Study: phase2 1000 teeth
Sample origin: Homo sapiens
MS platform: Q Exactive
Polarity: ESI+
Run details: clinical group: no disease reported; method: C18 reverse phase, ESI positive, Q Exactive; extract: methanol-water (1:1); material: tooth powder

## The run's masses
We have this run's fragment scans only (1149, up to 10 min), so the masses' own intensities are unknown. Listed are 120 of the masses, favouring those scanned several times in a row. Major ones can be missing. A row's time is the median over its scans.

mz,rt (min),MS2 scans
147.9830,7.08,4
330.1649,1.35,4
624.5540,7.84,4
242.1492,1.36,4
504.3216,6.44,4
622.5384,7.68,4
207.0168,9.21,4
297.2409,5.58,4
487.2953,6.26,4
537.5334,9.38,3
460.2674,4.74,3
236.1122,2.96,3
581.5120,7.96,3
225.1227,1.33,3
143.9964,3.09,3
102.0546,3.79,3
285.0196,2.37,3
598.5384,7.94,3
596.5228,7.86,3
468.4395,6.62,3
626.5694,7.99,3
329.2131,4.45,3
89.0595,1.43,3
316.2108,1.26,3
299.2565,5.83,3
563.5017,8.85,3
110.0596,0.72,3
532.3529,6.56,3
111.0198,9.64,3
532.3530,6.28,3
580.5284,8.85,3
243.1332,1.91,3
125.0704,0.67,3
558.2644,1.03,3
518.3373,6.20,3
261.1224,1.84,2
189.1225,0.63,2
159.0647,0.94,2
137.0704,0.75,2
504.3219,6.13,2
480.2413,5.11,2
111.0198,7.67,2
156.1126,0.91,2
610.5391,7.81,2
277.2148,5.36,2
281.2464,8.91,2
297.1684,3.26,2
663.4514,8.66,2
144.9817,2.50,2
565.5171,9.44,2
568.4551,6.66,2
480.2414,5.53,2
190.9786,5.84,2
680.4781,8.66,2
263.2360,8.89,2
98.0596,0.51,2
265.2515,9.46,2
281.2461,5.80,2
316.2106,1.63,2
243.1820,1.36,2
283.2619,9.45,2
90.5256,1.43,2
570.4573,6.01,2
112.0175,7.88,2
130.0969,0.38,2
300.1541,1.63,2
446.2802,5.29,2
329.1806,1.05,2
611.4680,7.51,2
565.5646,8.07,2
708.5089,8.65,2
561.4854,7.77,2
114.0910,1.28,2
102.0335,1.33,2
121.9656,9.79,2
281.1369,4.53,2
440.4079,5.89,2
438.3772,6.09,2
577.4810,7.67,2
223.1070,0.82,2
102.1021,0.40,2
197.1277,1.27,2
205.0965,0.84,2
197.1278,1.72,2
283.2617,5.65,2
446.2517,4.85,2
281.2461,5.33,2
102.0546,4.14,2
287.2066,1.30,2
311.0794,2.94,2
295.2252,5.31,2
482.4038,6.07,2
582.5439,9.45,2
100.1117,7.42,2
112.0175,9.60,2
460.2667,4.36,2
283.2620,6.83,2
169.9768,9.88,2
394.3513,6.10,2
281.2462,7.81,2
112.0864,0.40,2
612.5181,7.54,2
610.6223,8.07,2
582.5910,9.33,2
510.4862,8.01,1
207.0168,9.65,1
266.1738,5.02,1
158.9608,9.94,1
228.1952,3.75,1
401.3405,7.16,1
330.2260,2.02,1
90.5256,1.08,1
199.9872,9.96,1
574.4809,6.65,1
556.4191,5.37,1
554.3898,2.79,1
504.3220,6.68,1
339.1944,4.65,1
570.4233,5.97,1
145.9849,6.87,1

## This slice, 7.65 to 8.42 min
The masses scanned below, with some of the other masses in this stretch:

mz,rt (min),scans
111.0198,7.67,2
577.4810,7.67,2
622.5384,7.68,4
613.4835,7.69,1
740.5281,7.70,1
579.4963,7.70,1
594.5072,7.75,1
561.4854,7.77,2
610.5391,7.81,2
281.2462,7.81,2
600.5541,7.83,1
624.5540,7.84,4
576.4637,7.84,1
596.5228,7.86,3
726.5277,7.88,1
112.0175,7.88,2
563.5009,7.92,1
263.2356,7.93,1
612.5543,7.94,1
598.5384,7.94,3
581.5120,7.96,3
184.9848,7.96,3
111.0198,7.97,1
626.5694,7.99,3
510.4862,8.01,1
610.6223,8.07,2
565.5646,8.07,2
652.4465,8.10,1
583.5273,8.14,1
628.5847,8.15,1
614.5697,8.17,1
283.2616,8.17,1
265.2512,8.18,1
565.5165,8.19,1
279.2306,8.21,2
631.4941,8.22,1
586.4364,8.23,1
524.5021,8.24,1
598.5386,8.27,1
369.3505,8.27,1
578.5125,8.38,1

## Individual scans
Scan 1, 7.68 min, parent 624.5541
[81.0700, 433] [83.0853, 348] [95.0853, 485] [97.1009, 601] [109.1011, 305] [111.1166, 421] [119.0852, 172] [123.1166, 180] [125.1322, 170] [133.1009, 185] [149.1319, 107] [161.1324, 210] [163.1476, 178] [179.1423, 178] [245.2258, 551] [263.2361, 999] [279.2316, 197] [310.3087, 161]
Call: C38H74NO5+; most likely C38H70O5 as [M+NH4]+. No structure assigned.
Peak formulas, by exact mass: 310.3087 C20H40NO+ | 279.2316 C18H31O2+ | 263.2361 C18H31O+ | 245.2258 C18H29+ | 179.1423 C12H19O+ | 163.1476 C12H19+ | 161.1324 C12H17+ | 149.1319 C11H17+ | 133.1009 C10H13+ | 125.1322 C9H17+ | 123.1166 C9H15+ | 119.0852 C9H11+ | 111.1166 C8H15+ | 109.1011 C8H13+ | 97.1009 C7H13+ | 95.0853 C7H11+ | 83.0853 C6H11+ | 81.0700 C6H9+
Structure candidates for C38H70O5 [M+NH4]+, most likely first: CCCCCCC(O)CC=CCCCCCCCC(=O)OC(CC=CCCCCCCCC(=O)OCC)CCCCCC (in silico) (6%) | 12-(14-hydroxyicos-11-enoyloxy)octadec-9-enoic acid, CCCCCCC(O)CC=CCCCCCCCCCC(=O)OC(CC=CCCCCCCCC(=O)O)CCCCCC (6%) | something else (88%)

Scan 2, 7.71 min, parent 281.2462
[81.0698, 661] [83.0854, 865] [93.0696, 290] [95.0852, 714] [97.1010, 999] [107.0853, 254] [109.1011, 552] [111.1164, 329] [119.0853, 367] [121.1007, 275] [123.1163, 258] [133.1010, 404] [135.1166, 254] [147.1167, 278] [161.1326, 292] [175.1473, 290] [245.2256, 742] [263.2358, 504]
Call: C18H33O2+; most likely C18H32O2 as [M+H]+. No structure assigned. Class: Fatty Acyls.
Peak formulas, by exact mass: 263.2358 C18H31O+ loss of H2O | 245.2256 C18H29+ loss of 2 H2O | 147.1167 C11H15+ | 135.1166 C10H15+ loss of C8H18O2 | 133.1010 C10H13+ | 123.1163 C9H15+ loss of C9H18O2 | 121.1007 C9H13+ loss of C9H20O2 | 119.0853 C9H11+ | 111.1164 C8H15+ loss of C10H18O2 | 109.1011 C8H13+ loss of C10H20O2 | 107.0853 C8H11+ loss of C10H22O2 | 97.1010 C7H13+ loss of C11H20O2 | 95.0852 C7H11+ loss of C11H22O2 | 93.0696 C7H9+ loss of C11H24O2 | 83.0854 C6H11+ loss of C12H22O2 | 81.0698 C6H9+

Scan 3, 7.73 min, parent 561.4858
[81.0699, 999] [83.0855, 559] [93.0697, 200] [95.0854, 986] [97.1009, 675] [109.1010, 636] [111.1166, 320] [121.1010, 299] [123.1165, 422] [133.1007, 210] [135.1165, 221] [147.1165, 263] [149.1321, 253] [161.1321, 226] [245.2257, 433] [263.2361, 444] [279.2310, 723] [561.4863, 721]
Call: Appears at about the same time as scan 2, and the two masses fit one molecule, C18H32O2, as [M+H]+ there and [2M+H]+ here. That would make the ion C36H65O4+.
Peak formulas, by exact mass: 561.4863 C36H65O4+ (precursor) | 279.2310 C18H31O2+ | 263.2361 C18H31O+ | 245.2257 C18H29+ | 161.1321 C12H17+ | 149.1321 C11H17+ | 147.1165 C11H15+ | 135.1165 C10H15+ | 133.1007 C10H13+ | 123.1165 C9H15+ | 121.1010 C9H13+ | 111.1166 C8H15+ | 109.1010 C8H13+ | 97.1009 C7H13+ | 95.0854 C7H11+ | 93.0697 C7H9+ | 83.0855 C6H11+ | 81.0699 C6H9+

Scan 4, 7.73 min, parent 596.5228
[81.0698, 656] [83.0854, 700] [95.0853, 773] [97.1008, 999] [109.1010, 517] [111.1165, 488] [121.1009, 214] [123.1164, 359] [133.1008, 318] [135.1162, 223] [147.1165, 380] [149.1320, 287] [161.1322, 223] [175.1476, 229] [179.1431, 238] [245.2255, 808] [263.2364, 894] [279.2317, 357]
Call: C36H70NO5+; most likely C36H66O5 as [M+NH4]+. No structure assigned.
Peak formulas, by exact mass: 279.2317 C18H31O2+ | 263.2364 C18H31O+ | 245.2255 C18H29+ | 179.1431 C12H19O+ | 175.1476 C13H19+ | 161.1322 C12H17+ | 149.1320 C11H17+ | 147.1165 C11H15+ | 135.1162 C10H15+ | 133.1008 C10H13+ | 123.1164 C9H15+ | 121.1009 C9H13+ | 111.1165 C8H15+ | 109.1010 C8H13+ | 97.1008 C7H13+ | 95.0853 C7H11+ | 83.0854 C6H11+ | 81.0698 C6H9+

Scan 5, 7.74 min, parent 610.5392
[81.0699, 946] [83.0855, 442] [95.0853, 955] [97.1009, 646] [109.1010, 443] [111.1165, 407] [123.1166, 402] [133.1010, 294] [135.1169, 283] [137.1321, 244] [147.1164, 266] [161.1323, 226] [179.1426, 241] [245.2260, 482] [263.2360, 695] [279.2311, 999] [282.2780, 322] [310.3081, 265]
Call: Best ion formula, uncertain: C37H72NO5+. A better scan would help confirm this.
Peak formulas, by exact mass: 282.2780 C18H36NO+ | 279.2311 C18H31O2+ | 263.2360 C18H31O+ | 245.2260 C18H29+ | 179.1426 C12H19O+ | 161.1323 C12H17+ | 147.1164 C11H15+ | 137.1321 C10H17+ | 135.1169 C10H15+ | 133.1010 C10H13+ | 123.1166 C9H15+ | 111.1165 C8H15+ | 109.1010 C8H13+ | 97.1009 C7H13+ | 95.0853 C7H11+ | 83.0855 C6H11+ | 81.0699 C6H9+

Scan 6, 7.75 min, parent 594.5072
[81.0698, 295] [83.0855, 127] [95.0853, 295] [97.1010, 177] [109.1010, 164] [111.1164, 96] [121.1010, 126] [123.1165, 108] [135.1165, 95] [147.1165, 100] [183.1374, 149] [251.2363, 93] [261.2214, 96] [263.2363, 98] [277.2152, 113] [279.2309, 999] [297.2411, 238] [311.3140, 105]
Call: C36H68NO5+; most likely C36H64O5 as [M+NH4]+. No structure assigned. Class: Fatty Acyls.
Peak formulas, by exact mass: 297.2411 C18H33O3+ | 279.2309 C18H31O2+ | 277.2152 C18H29O2+ | 263.2363 C18H31O+ | 261.2214 C18H29O+ | 251.2363 C17H31O+ | 183.1374 C11H19O2+ | 147.1165 C11H15+ | 135.1165 C10H15+ | 123.1165 C9H15+ | 121.1010 C9H13+ | 111.1164 C8H15+ | 109.1010 C8H13+ | 97.1010 C7H13+ | 95.0853 C7H11+ | 83.0855 C6H11+ | 81.0698 C6H9+

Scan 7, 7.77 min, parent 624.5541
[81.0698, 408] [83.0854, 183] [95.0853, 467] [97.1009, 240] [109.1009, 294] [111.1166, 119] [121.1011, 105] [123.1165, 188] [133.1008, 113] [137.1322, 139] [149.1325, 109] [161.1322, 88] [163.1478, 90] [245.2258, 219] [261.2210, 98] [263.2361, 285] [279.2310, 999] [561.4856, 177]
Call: Best ion formula, uncertain: C38H74NO5+.
Peak formulas, by exact mass: 561.4856 C36H65O4+ | 279.2310 C18H31O2+ | 263.2361 C18H31O+ | 261.2210 C18H29O+ | 245.2258 C18H29+ | 163.1478 C12H19+ | 161.1322 C12H17+ | 149.1325 C11H17+ | 137.1322 C10H17+ | 133.1008 C10H13+ | 123.1165 C9H15+ | 121.1011 C9H13+ | 111.1166 C8H15+ | 109.1009 C8H13+ | 97.1009 C7H13+ | 95.0853 C7H11+ | 83.0854 C6H11+ | 81.0698 C6H9+

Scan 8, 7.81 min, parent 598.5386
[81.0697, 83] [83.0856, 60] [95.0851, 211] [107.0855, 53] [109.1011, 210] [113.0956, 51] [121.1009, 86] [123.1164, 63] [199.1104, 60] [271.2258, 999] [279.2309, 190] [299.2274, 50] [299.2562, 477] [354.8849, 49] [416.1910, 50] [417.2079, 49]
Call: C36H72NO5+; most likely C36H68O5 as [M+NH4]+. No structure assigned. Class: Glycerolipids.
Peak formulas, by exact mass: 299.2562 C18H35O3+ | 279.2309 C18H31O2+ | 271.2258 C16H31O3+ | 199.1104 C14H15O+ | 123.1164 C9H15+ | 121.1009 C9H13+ | 113.0956 C7H13O+ | 109.1011 C8H13+ | 107.0855 C8H11+ | 95.0851 C7H11+ | 83.0856 C6H11+ | 81.0697 C6H9+

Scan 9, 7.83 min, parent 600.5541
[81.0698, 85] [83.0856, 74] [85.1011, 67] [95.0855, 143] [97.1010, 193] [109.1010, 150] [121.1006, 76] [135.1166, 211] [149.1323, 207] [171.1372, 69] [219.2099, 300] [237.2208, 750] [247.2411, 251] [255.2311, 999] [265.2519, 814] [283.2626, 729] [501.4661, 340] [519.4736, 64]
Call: C36H74NO5+; most likely C36H70O5 as [M+NH4]+. No structure assigned.
Peak formulas, by exact mass: 501.4661 C34H61O2+ | 283.2626 C18H35O2+ | 265.2519 C18H33O+ | 255.2311 C16H31O2+ | 247.2411 C18H31+ | 237.2208 C16H29O+ | 219.2099 C16H27+ | 171.1372 C10H19O2+ | 149.1323 C11H17+ | 135.1166 C10H15+ | 121.1006 C9H13+ | 109.1010 C8H13+ | 97.1010 C7H13+ | 95.0855 C7H11+ | 85.1011 C6H13+ | 83.0856 C6H11+ | 81.0698 C6H9+
Structure candidates for C36H70O5 [M+NH4]+, most likely first: 12-(12-hydroxyoctadecanoyloxy)octadecanoic acid, CCCCCCC(O)CCCCCCCCCCC(=O)OC(CCCCCC)CCCCCCCCCCC(=O)O (6%) | 12-(7-hydroxyoctadecanoyloxy)octadecanoic acid, CCCCCCCCCCCC(O)CCCCCC(=O)OC(CCCCCC)CCCCCCCCCCC(=O)O (5%) | something else (89%)

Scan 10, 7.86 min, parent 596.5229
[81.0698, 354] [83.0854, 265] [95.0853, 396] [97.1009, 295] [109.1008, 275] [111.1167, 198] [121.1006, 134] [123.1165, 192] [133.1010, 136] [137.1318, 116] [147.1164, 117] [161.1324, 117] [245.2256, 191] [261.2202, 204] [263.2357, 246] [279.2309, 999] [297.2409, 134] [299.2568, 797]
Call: C36H70NO5+; most likely C36H66O5 as [M+NH4]+. No structure assigned.
Peak formulas, by exact mass: 299.2568 C18H35O3+ | 297.2409 C18H33O3+ | 279.2309 C18H31O2+ | 263.2357 C18H31O+ | 261.2202 C18H29O+ | 245.2256 C18H29+ | 161.1324 C12H17+ | 147.1164 C11H15+ | 137.1318 C10H17+ | 133.1010 C10H13+ | 123.1165 C9H15+ | 121.1006 C9H13+ | 111.1167 C8H15+ | 109.1008 C8H13+ | 97.1009 C7H13+ | 95.0853 C7H11+ | 83.0854 C6H11+ | 81.0698 C6H9+
Structure candidates for C36H66O5 [M+NH4]+, most likely first: CCCCCC=CCC(CCCCCCCCC(=O)O)OC(CC=CCCCCC)CCCCCCCCC(=O)O (8%) | CCCCCCC(O)CC=CCCCCCCCC(=O)OC(CC=CCCCCCCCC(=O)O)CCCCCC (6%) | 13-[(Z)-13-hydroxyoctadec-9-enoyl]oxyoctadec-9-enoic acid, CCCCCC(O)CCC=CCCCCCCCC(=O)OC(CCC=CCCCCCCCC(=O)O)CCCCC (3%) | something else (83%)

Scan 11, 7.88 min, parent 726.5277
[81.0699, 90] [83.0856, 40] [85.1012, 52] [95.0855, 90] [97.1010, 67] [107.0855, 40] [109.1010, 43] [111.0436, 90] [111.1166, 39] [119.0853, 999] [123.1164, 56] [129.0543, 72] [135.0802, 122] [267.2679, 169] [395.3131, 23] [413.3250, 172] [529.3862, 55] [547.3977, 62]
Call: Formula candidates: C44H72NO7+, score 0.81. The first would be C44H71NO7 as [M+H]+. Under C44H72NO7+: assigned product ions: 547.3977 C33H55O6+, 529.3862 C33H53O5+, 413.3250 C24H45O5+, 267.2679 C18H35O+, 135.0802 C9H11O+, 129.0543 C6H9O3+, 123.1164 C9H15+, 119.0853 C9H11+, 111.0436 C6H7O2+, 109.1010 C8H13+, 107.0855 C8H11+, 97.1010 C7H13+, 95.0855 C7H11+, 85.1012 C6H13+, 81.0699 C6H9+.

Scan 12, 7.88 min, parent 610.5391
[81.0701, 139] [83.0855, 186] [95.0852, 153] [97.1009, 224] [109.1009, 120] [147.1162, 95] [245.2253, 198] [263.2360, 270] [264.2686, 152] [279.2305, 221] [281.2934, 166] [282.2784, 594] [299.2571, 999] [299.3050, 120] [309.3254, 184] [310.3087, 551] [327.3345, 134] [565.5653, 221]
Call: Composition C37H72NO5+; not identified further.
Peak formulas, by exact mass: 310.3087 C20H40NO+ | 299.2571 C18H35O3+ | 282.2784 C18H36NO+ | 279.2305 C18H31O2+ | 264.2686 C18H34N+ | 263.2360 C18H31O+ | 245.2253 C18H29+ | 147.1162 C11H15+ | 109.1009 C8H13+ | 97.1009 C7H13+ | 95.0852 C7H11+ | 83.0855 C6H11+ | 81.0701 C6H9+

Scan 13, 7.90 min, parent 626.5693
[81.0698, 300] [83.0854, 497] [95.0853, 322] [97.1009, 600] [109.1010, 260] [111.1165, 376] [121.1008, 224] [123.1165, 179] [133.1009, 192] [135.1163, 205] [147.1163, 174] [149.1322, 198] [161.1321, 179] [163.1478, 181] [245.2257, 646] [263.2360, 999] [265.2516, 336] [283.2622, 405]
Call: C38H76NO5+; most likely C38H72O5 as [M+NH4]+. No structure assigned. Class: Fatty Acyls.
Peak formulas, by exact mass: 283.2622 C18H35O2+ | 265.2516 C18H33O+ | 263.2360 C18H31O+ | 245.2257 C18H29+ | 163.1478 C12H19+ | 161.1321 C12H17+ | 149.1322 C11H17+ | 147.1163 C11H15+ | 135.1163 C10H15+ | 133.1009 C10H13+ | 123.1165 C9H15+ | 121.1008 C9H13+ | 111.1165 C8H15+ | 109.1010 C8H13+ | 97.1009 C7H13+ | 95.0853 C7H11+ | 83.0854 C6H11+ | 81.0698 C6H9+

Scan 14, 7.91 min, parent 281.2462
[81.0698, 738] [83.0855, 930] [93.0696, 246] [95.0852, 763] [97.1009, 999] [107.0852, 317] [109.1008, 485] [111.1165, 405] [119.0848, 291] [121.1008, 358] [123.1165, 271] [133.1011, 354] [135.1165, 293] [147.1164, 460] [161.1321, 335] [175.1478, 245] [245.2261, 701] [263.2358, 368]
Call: Composition C18H33O2+; not identified further. Class: Fatty Acyls.
Peak formulas, by exact mass: 263.2358 C18H31O+ loss of H2O | 245.2261 C18H29+ loss of 2 H2O | 147.1164 C11H15+ | 135.1165 C10H15+ loss of C8H18O2 | 133.1011 C10H13+ | 123.1165 C9H15+ loss of C9H18O2 | 121.1008 C9H13+ loss of C9H20O2 | 119.0848 C9H11+ | 111.1165 C8H15+ loss of C10H18O2 | 109.1008 C8H13+ loss of C10H20O2 | 107.0852 C8H11+ loss of C10H22O2 | 97.1009 C7H13+ loss of C11H20O2 | 95.0852 C7H11+ loss of C11H22O2 | 93.0696 C7H9+ loss of C11H24O2 | 83.0855 C6H11+ loss of C12H22O2 | 81.0698 C6H9+

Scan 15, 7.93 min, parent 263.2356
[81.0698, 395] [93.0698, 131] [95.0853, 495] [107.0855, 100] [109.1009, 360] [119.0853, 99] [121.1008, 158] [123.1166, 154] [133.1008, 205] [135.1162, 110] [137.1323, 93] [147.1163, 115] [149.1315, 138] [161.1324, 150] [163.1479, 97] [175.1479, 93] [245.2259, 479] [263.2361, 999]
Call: Composition C18H31O+; not identified further. Class: Fatty Acyls.
Peak formulas, by exact mass: 263.2361 C18H31O+ (precursor) | 245.2259 C18H29+ loss of H2O | 175.1479 C13H19+ loss of C5H12O | 163.1479 C12H19+ loss of C6H12O | 161.1324 C12H17+ loss of C6H14O | 149.1315 C11H17+ loss of C7H14O | 147.1163 C11H15+ loss of C7H16O | 137.1323 C10H17+ loss of C8H14O | 135.1162 C10H15+ loss of C8H16O | 133.1008 C10H13+ loss of C8H18O | 123.1166 C9H15+ loss of C9H16O | 121.1008 C9H13+ loss of C9H18O | 119.0853 C9H11+ loss of C9H20O | 109.1009 C8H13+ loss of C10H18O | 107.0855 C8H11+ loss of C10H20O | 95.0853 C7H11+ loss of C11H20O | 93.0698 C7H9+ loss of C11H22O | 81.0698 C6H9+ loss of C12H22O

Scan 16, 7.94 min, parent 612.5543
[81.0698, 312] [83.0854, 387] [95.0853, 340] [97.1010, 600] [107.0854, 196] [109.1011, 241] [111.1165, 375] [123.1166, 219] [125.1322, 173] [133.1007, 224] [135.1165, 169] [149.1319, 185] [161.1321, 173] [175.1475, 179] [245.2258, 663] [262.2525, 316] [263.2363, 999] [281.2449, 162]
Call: Composition C37H74NO5+; not identified further.
Peak formulas, by exact mass: 263.2363 C18H31O+ | 262.2525 C18H32N+ | 245.2258 C18H29+ | 175.1475 C13H19+ | 161.1321 C12H17+ | 149.1319 C11H17+ | 135.1165 C10H15+ | 133.1007 C10H13+ | 125.1322 C9H17+ | 123.1166 C9H15+ | 111.1165 C8H15+ | 109.1011 C8H13+ | 107.0854 C8H11+ | 97.1010 C7H13+ | 95.0853 C7H11+ | 83.0854 C6H11+ | 81.0698 C6H9+

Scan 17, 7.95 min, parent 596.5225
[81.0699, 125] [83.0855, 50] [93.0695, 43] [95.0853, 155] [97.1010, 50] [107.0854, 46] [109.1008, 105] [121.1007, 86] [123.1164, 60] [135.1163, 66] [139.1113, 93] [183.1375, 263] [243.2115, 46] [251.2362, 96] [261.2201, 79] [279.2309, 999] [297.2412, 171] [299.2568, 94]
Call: C36H70NO5+; most likely C36H66O5 as [M+NH4]+. No structure assigned.
Peak formulas, by exact mass: 299.2568 C18H35O3+ | 297.2412 C18H33O3+ | 279.2309 C18H31O2+ | 261.2201 C18H29O+ | 251.2362 C17H31O+ | 183.1375 C11H19O2+ | 139.1113 C9H15O+ | 135.1163 C10H15+ | 123.1164 C9H15+ | 121.1007 C9H13+ | 109.1008 C8H13+ | 107.0854 C8H11+ | 97.1010 C7H13+ | 95.0853 C7H11+ | 93.0695 C7H9+ | 83.0855 C6H11+ | 81.0699 C6H9+

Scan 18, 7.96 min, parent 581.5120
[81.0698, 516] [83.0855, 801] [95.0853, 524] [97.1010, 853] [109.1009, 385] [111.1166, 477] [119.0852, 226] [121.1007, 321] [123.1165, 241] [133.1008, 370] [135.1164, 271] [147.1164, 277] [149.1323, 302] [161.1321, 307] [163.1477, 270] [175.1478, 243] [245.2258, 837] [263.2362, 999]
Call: Best ion formula, uncertain: C36H69O5+.
Peak formulas, by exact mass: 263.2362 C18H31O+ | 245.2258 C18H29+ | 175.1478 C13H19+ | 163.1477 C12H19+ | 161.1321 C12H17+ | 149.1323 C11H17+ | 147.1164 C11H15+ | 135.1164 C10H15+ | 133.1008 C10H13+ | 123.1165 C9H15+ | 121.1007 C9H13+ | 119.0852 C9H11+ | 111.1166 C8H15+ | 109.1009 C8H13+ | 97.1010 C7H13+ | 95.0853 C7H11+ | 83.0855 C6H11+ | 81.0698 C6H9+

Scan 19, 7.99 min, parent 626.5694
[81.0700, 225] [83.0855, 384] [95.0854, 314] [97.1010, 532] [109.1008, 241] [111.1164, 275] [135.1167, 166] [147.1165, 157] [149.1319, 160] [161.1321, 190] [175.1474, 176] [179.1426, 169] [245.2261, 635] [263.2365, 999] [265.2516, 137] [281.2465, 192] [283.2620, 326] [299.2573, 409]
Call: C38H76NO5+; most likely C38H72O5 as [M+NH4]+. No structure assigned. Class: Fatty Acyls.
Peak formulas, by exact mass: 299.2573 C18H35O3+ | 283.2620 C18H35O2+ | 281.2465 C18H33O2+ | 265.2516 C18H33O+ | 263.2365 C18H31O+ | 245.2261 C18H29+ | 179.1426 C12H19O+ | 175.1474 C13H19+ | 161.1321 C12H17+ | 149.1319 C11H17+ | 147.1165 C11H15+ | 135.1167 C10H15+ | 111.1164 C8H15+ | 109.1008 C8H13+ | 97.1010 C7H13+ | 95.0854 C7H11+ | 83.0855 C6H11+ | 81.0700 C6H9+

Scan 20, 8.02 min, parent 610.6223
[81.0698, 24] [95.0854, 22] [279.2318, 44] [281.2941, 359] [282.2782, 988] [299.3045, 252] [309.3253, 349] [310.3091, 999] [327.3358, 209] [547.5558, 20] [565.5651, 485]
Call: Losses from the precursor: C2H7N to 565.5651. Formula candidates: C38H80N3O2+, score 0.84. The first would be C38H79N3O2 as [M+H]+. Under C38H80N3O2+: fragment formulas: 565.5651 C36H73N2O2+, 327.3358 C20H43N2O+, 310.3091 C20H40NO+, 309.3253 C20H41N2+, 299.3045 C18H39N2O+, 282.2782 C18H36NO+, 281.2941 C18H37N2+, 279.2318 C18H31O2+.

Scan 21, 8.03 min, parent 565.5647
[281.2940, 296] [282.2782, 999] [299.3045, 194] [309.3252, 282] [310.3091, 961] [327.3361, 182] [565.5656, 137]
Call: Composition C36H73N2O2+; not identified further. Class: Fatty Acyls.
Peak formulas, by exact mass: 565.5656 C36H73N2O2+ (precursor) | 327.3361 C20H43N2O+ | 310.3091 C20H40NO+ | 309.3252 C20H41N2+ | 299.3045 C18H39N2O+ | 282.2782 C18H36NO+ | 281.2940 C18H37N2+

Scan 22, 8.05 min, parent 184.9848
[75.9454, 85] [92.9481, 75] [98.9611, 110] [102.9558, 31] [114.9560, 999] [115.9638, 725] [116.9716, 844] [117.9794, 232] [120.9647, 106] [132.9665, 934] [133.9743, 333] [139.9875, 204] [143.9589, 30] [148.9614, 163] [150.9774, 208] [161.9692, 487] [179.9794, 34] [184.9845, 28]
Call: Likely inorganic or metal-containing ion.

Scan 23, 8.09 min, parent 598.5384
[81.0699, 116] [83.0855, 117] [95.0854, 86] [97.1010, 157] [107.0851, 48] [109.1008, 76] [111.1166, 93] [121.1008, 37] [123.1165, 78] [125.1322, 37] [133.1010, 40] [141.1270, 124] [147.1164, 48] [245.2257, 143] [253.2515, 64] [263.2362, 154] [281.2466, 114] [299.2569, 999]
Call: C36H72NO5+; most likely C36H68O5 as [M+NH4]+. No structure assigned.
Peak formulas, by exact mass: 299.2569 C18H35O3+ | 281.2466 C18H33O2+ | 263.2362 C18H31O+ | 253.2515 C17H33O+ | 245.2257 C18H29+ | 147.1164 C11H15+ | 141.1270 C9H17O+ | 133.1010 C10H13+ | 123.1165 C9H15+ | 111.1166 C8H15+ | 109.1008 C8H13+ | 107.0851 C8H11+ | 97.1010 C7H13+ | 95.0854 C7H11+ | 83.0855 C6H11+ | 81.0699 C6H9+

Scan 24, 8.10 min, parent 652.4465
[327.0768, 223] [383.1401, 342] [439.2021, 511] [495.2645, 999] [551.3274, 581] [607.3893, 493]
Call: Losses from the precursor: C2H7N to 607.3893. Formula candidates: C40H63NO4P+, score 0.23.

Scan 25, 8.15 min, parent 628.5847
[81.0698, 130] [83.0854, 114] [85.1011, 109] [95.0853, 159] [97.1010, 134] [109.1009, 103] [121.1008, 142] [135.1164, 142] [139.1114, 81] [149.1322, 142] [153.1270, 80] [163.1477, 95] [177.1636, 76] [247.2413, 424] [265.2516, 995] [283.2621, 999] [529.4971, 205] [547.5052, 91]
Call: C38H78NO5+; most likely C38H74O5 as [M+NH4]+. No structure assigned. Class: Fatty Acyls.
Peak formulas, by exact mass: 547.5052 C36H67O3+ | 529.4971 C36H65O2+ | 283.2621 C18H35O2+ | 265.2516 C18H33O+ | 247.2413 C18H31+ | 177.1636 C13H21+ | 163.1477 C12H19+ | 153.1270 C10H17O+ | 149.1322 C11H17+ | 139.1114 C9H15O+ | 135.1164 C10H15+ | 121.1008 C9H13+ | 109.1009 C8H13+ | 97.1010 C7H13+ | 95.0853 C7H11+ | 85.1011 C6H13+ | 83.0854 C6H11+ | 81.0698 C6H9+
Structure candidates for C38H74O5 [M+NH4]+, most likely first: (18-ethoxy-18-oxooctadecan-7-yl) 12-hydroxyoctadecanoate, CCCCCCC(O)CCCCCCCCCCC(=O)OC(CCCCCC)CCCCCCCCCCC(=O)OCC (10%) | (18-methoxy-18-oxooctadecan-7-yl) 12-methoxyoctadecanoate, CCCCCCC(CCCCCCCCCCC(=O)OC(CCCCCC)CCCCCCCCCCC(=O)OC)OC (5%) | something else (85%)

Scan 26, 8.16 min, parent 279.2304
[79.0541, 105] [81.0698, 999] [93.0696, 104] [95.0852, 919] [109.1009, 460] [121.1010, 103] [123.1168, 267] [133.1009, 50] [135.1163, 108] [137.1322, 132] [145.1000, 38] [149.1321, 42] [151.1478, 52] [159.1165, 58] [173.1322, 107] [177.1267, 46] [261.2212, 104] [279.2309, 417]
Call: [M+H]+ of FA 18:3, C18H30O2; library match, given at the level the spectrum supports. Class: fatty acid.
Peak formulas, by exact mass: 279.2309 C18H31O2+ (precursor) | 261.2212 C18H29O+ loss of H2O | 177.1267 C12H17O+ loss of C6H14O | 151.1478 C11H19+ loss of C7H12O2 | 149.1321 C11H17+ loss of C7H14O2 | 145.1000 C11H13+ | 137.1322 C10H17+ loss of C8H14O2 | 135.1163 C10H15+ loss of C8H16O2 | 133.1009 C10H13+ loss of C8H18O2 | 123.1168 C9H15+ loss of C9H16O2 | 121.1010 C9H13+ loss of C9H18O2 | 109.1009 C8H13+ loss of C10H18O2 | 95.0852 C7H11+ loss of C11H20O2 | 93.0696 C7H9+ loss of C11H22O2 | 81.0698 C6H9+ loss of C12H22O2 | 79.0541 C6H7+

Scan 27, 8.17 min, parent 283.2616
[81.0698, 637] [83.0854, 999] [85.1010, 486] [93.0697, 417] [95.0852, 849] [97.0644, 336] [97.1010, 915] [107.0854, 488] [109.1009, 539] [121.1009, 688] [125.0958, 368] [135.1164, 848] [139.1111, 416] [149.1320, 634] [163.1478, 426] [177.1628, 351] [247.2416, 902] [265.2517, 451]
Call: Composition C18H35O2+; not identified further.
Peak formulas, by exact mass: 265.2517 C18H33O+ loss of H2O | 247.2416 C18H31+ loss of 2 H2O | 149.1320 C11H17+ | 139.1111 C9H15O+ loss of C9H20O | 135.1164 C10H15+ | 125.0958 C8H13O+ loss of C10H22O | 121.1009 C9H13+ | 109.1009 C8H13+ loss of C10H22O2 | 107.0854 C8H11+ | 97.1010 C7H13+ loss of C11H22O2 | 97.0644 C6H9O+ loss of C12H26O | 95.0852 C7H11+ loss of C11H24O2 | 93.0697 C7H9+ | 85.1010 C6H13+ loss of C12H22O2 | 83.0854 C6H11+ | 81.0698 C6H9+

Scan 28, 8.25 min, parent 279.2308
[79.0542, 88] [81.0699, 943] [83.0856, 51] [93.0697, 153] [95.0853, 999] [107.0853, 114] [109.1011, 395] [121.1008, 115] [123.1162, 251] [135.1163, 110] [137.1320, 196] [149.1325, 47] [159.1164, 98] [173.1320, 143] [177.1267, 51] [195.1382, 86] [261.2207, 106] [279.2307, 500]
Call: Lipid FA 18:3 (C18H30O2, [M+H]+), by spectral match. Class: fatty acid.
Peak formulas, by exact mass: 279.2307 C18H31O2+ (precursor) | 261.2207 C18H29O+ loss of H2O | 195.1382 C12H19O2+ loss of C6H12 | 177.1267 C12H17O+ loss of C6H14O | 149.1325 C11H17+ loss of C7H14O2 | 137.1320 C10H17+ loss of C8H14O2 | 135.1163 C10H15+ loss of C8H16O2 | 123.1162 C9H15+ loss of C9H16O2 | 121.1008 C9H13+ loss of C9H18O2 | 109.1011 C8H13+ loss of C10H18O2 | 107.0853 C8H11+ loss of C10H20O2 | 95.0853 C7H11+ loss of C11H20O2 | 93.0697 C7H9+ loss of C11H22O2 | 83.0856 C6H11+ loss of C12H20O2 | 81.0699 C6H9+ loss of C12H22O2 | 79.0542 C6H7+

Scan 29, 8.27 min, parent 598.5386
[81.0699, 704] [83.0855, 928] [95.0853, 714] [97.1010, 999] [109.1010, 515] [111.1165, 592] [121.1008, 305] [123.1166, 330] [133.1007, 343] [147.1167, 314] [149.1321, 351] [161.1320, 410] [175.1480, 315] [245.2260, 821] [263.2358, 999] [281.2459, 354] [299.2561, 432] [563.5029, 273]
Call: C36H72NO5+; most likely C36H68O5 as [M+NH4]+. No structure assigned.
Peak formulas, by exact mass: 563.5029 C36H67O4+ loss of H2O + NH3 | 299.2561 C18H35O3+ | 281.2459 C18H33O2+ | 263.2358 C18H31O+ | 245.2260 C18H29+ | 175.1480 C13H19+ | 161.1320 C12H17+ | 149.1321 C11H17+ | 147.1167 C11H15+ | 133.1007 C10H13+ | 123.1166 C9H15+ | 121.1008 C9H13+ | 111.1165 C8H15+ | 109.1010 C8H13+ | 97.1010 C7H13+ | 95.0853 C7H11+ | 83.0855 C6H11+ | 81.0699 C6H9+

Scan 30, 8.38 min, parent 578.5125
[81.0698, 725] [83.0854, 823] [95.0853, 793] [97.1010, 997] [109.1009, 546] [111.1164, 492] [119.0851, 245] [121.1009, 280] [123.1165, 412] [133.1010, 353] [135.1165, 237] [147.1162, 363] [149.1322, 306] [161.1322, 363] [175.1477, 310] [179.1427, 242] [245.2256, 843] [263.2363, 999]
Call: Best ion formula, uncertain: C36H68NO4+.
Peak formulas, by exact mass: 263.2363 C18H31O+ | 245.2256 C18H29+ | 179.1427 C12H19O+ | 175.1477 C13H19+ | 161.1322 C12H17+ | 149.1322 C11H17+ | 147.1162 C11H15+ | 135.1165 C10H15+ | 133.1010 C10H13+ | 123.1165 C9H15+ | 121.1009 C9H13+ | 119.0851 C9H11+ | 111.1164 C8H15+ | 109.1009 C8H13+ | 97.1010 C7H13+ | 95.0853 C7H11+ | 83.0854 C6H11+ | 81.0698 C6H9+
Structure candidates for C36H64O4 [M+NH4]+, most likely first: 12-[(9Z,12Z)-octadeca-9,12-dienoyl]oxyoctadec-9-enoic acid, CCCCCC=CCC=CCCCCCCCC(=O)OC(CC=CCCCCCCCC(=O)O)CCCCCC (11%) | CCCCCC=CCC=CCCCCCCCC(=O)OC(=O)CCCCCCCC=CCC(O)CCCCCC (6%) | FAHFA 36:3, CCCCCC=CCC=CCCCCCCCC(=O)OC(C=CCCCCCCCC)CCCCCCC(=O)O (3%) | something else (80%)

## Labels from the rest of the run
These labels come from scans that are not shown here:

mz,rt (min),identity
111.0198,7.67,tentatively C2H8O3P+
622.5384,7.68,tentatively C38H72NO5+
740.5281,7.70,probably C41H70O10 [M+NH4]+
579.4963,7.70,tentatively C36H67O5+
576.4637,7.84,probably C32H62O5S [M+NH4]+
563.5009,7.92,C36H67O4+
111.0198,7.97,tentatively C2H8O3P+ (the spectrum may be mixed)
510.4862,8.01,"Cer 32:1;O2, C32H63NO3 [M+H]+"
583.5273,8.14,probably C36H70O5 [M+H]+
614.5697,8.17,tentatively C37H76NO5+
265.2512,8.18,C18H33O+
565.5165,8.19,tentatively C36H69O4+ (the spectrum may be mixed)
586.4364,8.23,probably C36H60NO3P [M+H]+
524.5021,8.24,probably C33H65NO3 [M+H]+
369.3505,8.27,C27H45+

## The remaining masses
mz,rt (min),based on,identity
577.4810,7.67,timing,probably [M+H]+ of the molecule that gives 594.5072 (C36H64O5)
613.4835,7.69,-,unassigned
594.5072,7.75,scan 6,probably C36H64O5 [M+NH4]+
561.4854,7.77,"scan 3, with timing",probably [2M+H]+ of the molecule that gives 281.2462 (C18H32O2)
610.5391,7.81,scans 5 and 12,tentatively C37H72NO5+
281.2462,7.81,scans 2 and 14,probably C18H32O2 [M+H]+
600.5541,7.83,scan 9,probably C36H70O5 [M+NH4]+
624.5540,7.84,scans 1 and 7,probably C38H70O5 [M+NH4]+
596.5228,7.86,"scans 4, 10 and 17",probably C36H66O5 [M+NH4]+
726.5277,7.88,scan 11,unassigned
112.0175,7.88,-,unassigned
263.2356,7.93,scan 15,C18H31O+
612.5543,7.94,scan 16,C37H74NO5+
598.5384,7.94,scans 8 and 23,probably C36H68O5 [M+NH4]+
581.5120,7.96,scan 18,tentatively C36H69O5+
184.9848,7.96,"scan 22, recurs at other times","probably an inorganic or metal-containing ion (perhaps background, or a peak's tail)"
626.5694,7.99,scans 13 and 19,probably C38H72O5 [M+NH4]+
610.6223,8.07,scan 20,unassigned
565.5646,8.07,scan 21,C36H73N2O2+
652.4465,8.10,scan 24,unassigned
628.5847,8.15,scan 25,probably C38H74O5 [M+NH4]+
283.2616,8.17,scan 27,C18H35O2+
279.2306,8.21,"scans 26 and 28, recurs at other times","putatively FA 18:3, C18H30O2 [M+H]+ (perhaps background, or a peak's tail)"
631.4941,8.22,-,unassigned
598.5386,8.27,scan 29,probably C36H68O5 [M+NH4]+
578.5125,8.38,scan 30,tentatively C36H68NO4+

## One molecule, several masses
- At 7.75 min, 2 masses probably come from one molecule, C36H64O5: 594.5072 [M+NH4]+ and 577.4810 [M+H]+.
- At 7.81 min, 2 masses probably come from one molecule, C18H32O2: 281.2462 [M+H]+ and 561.4854 [2M+H]+.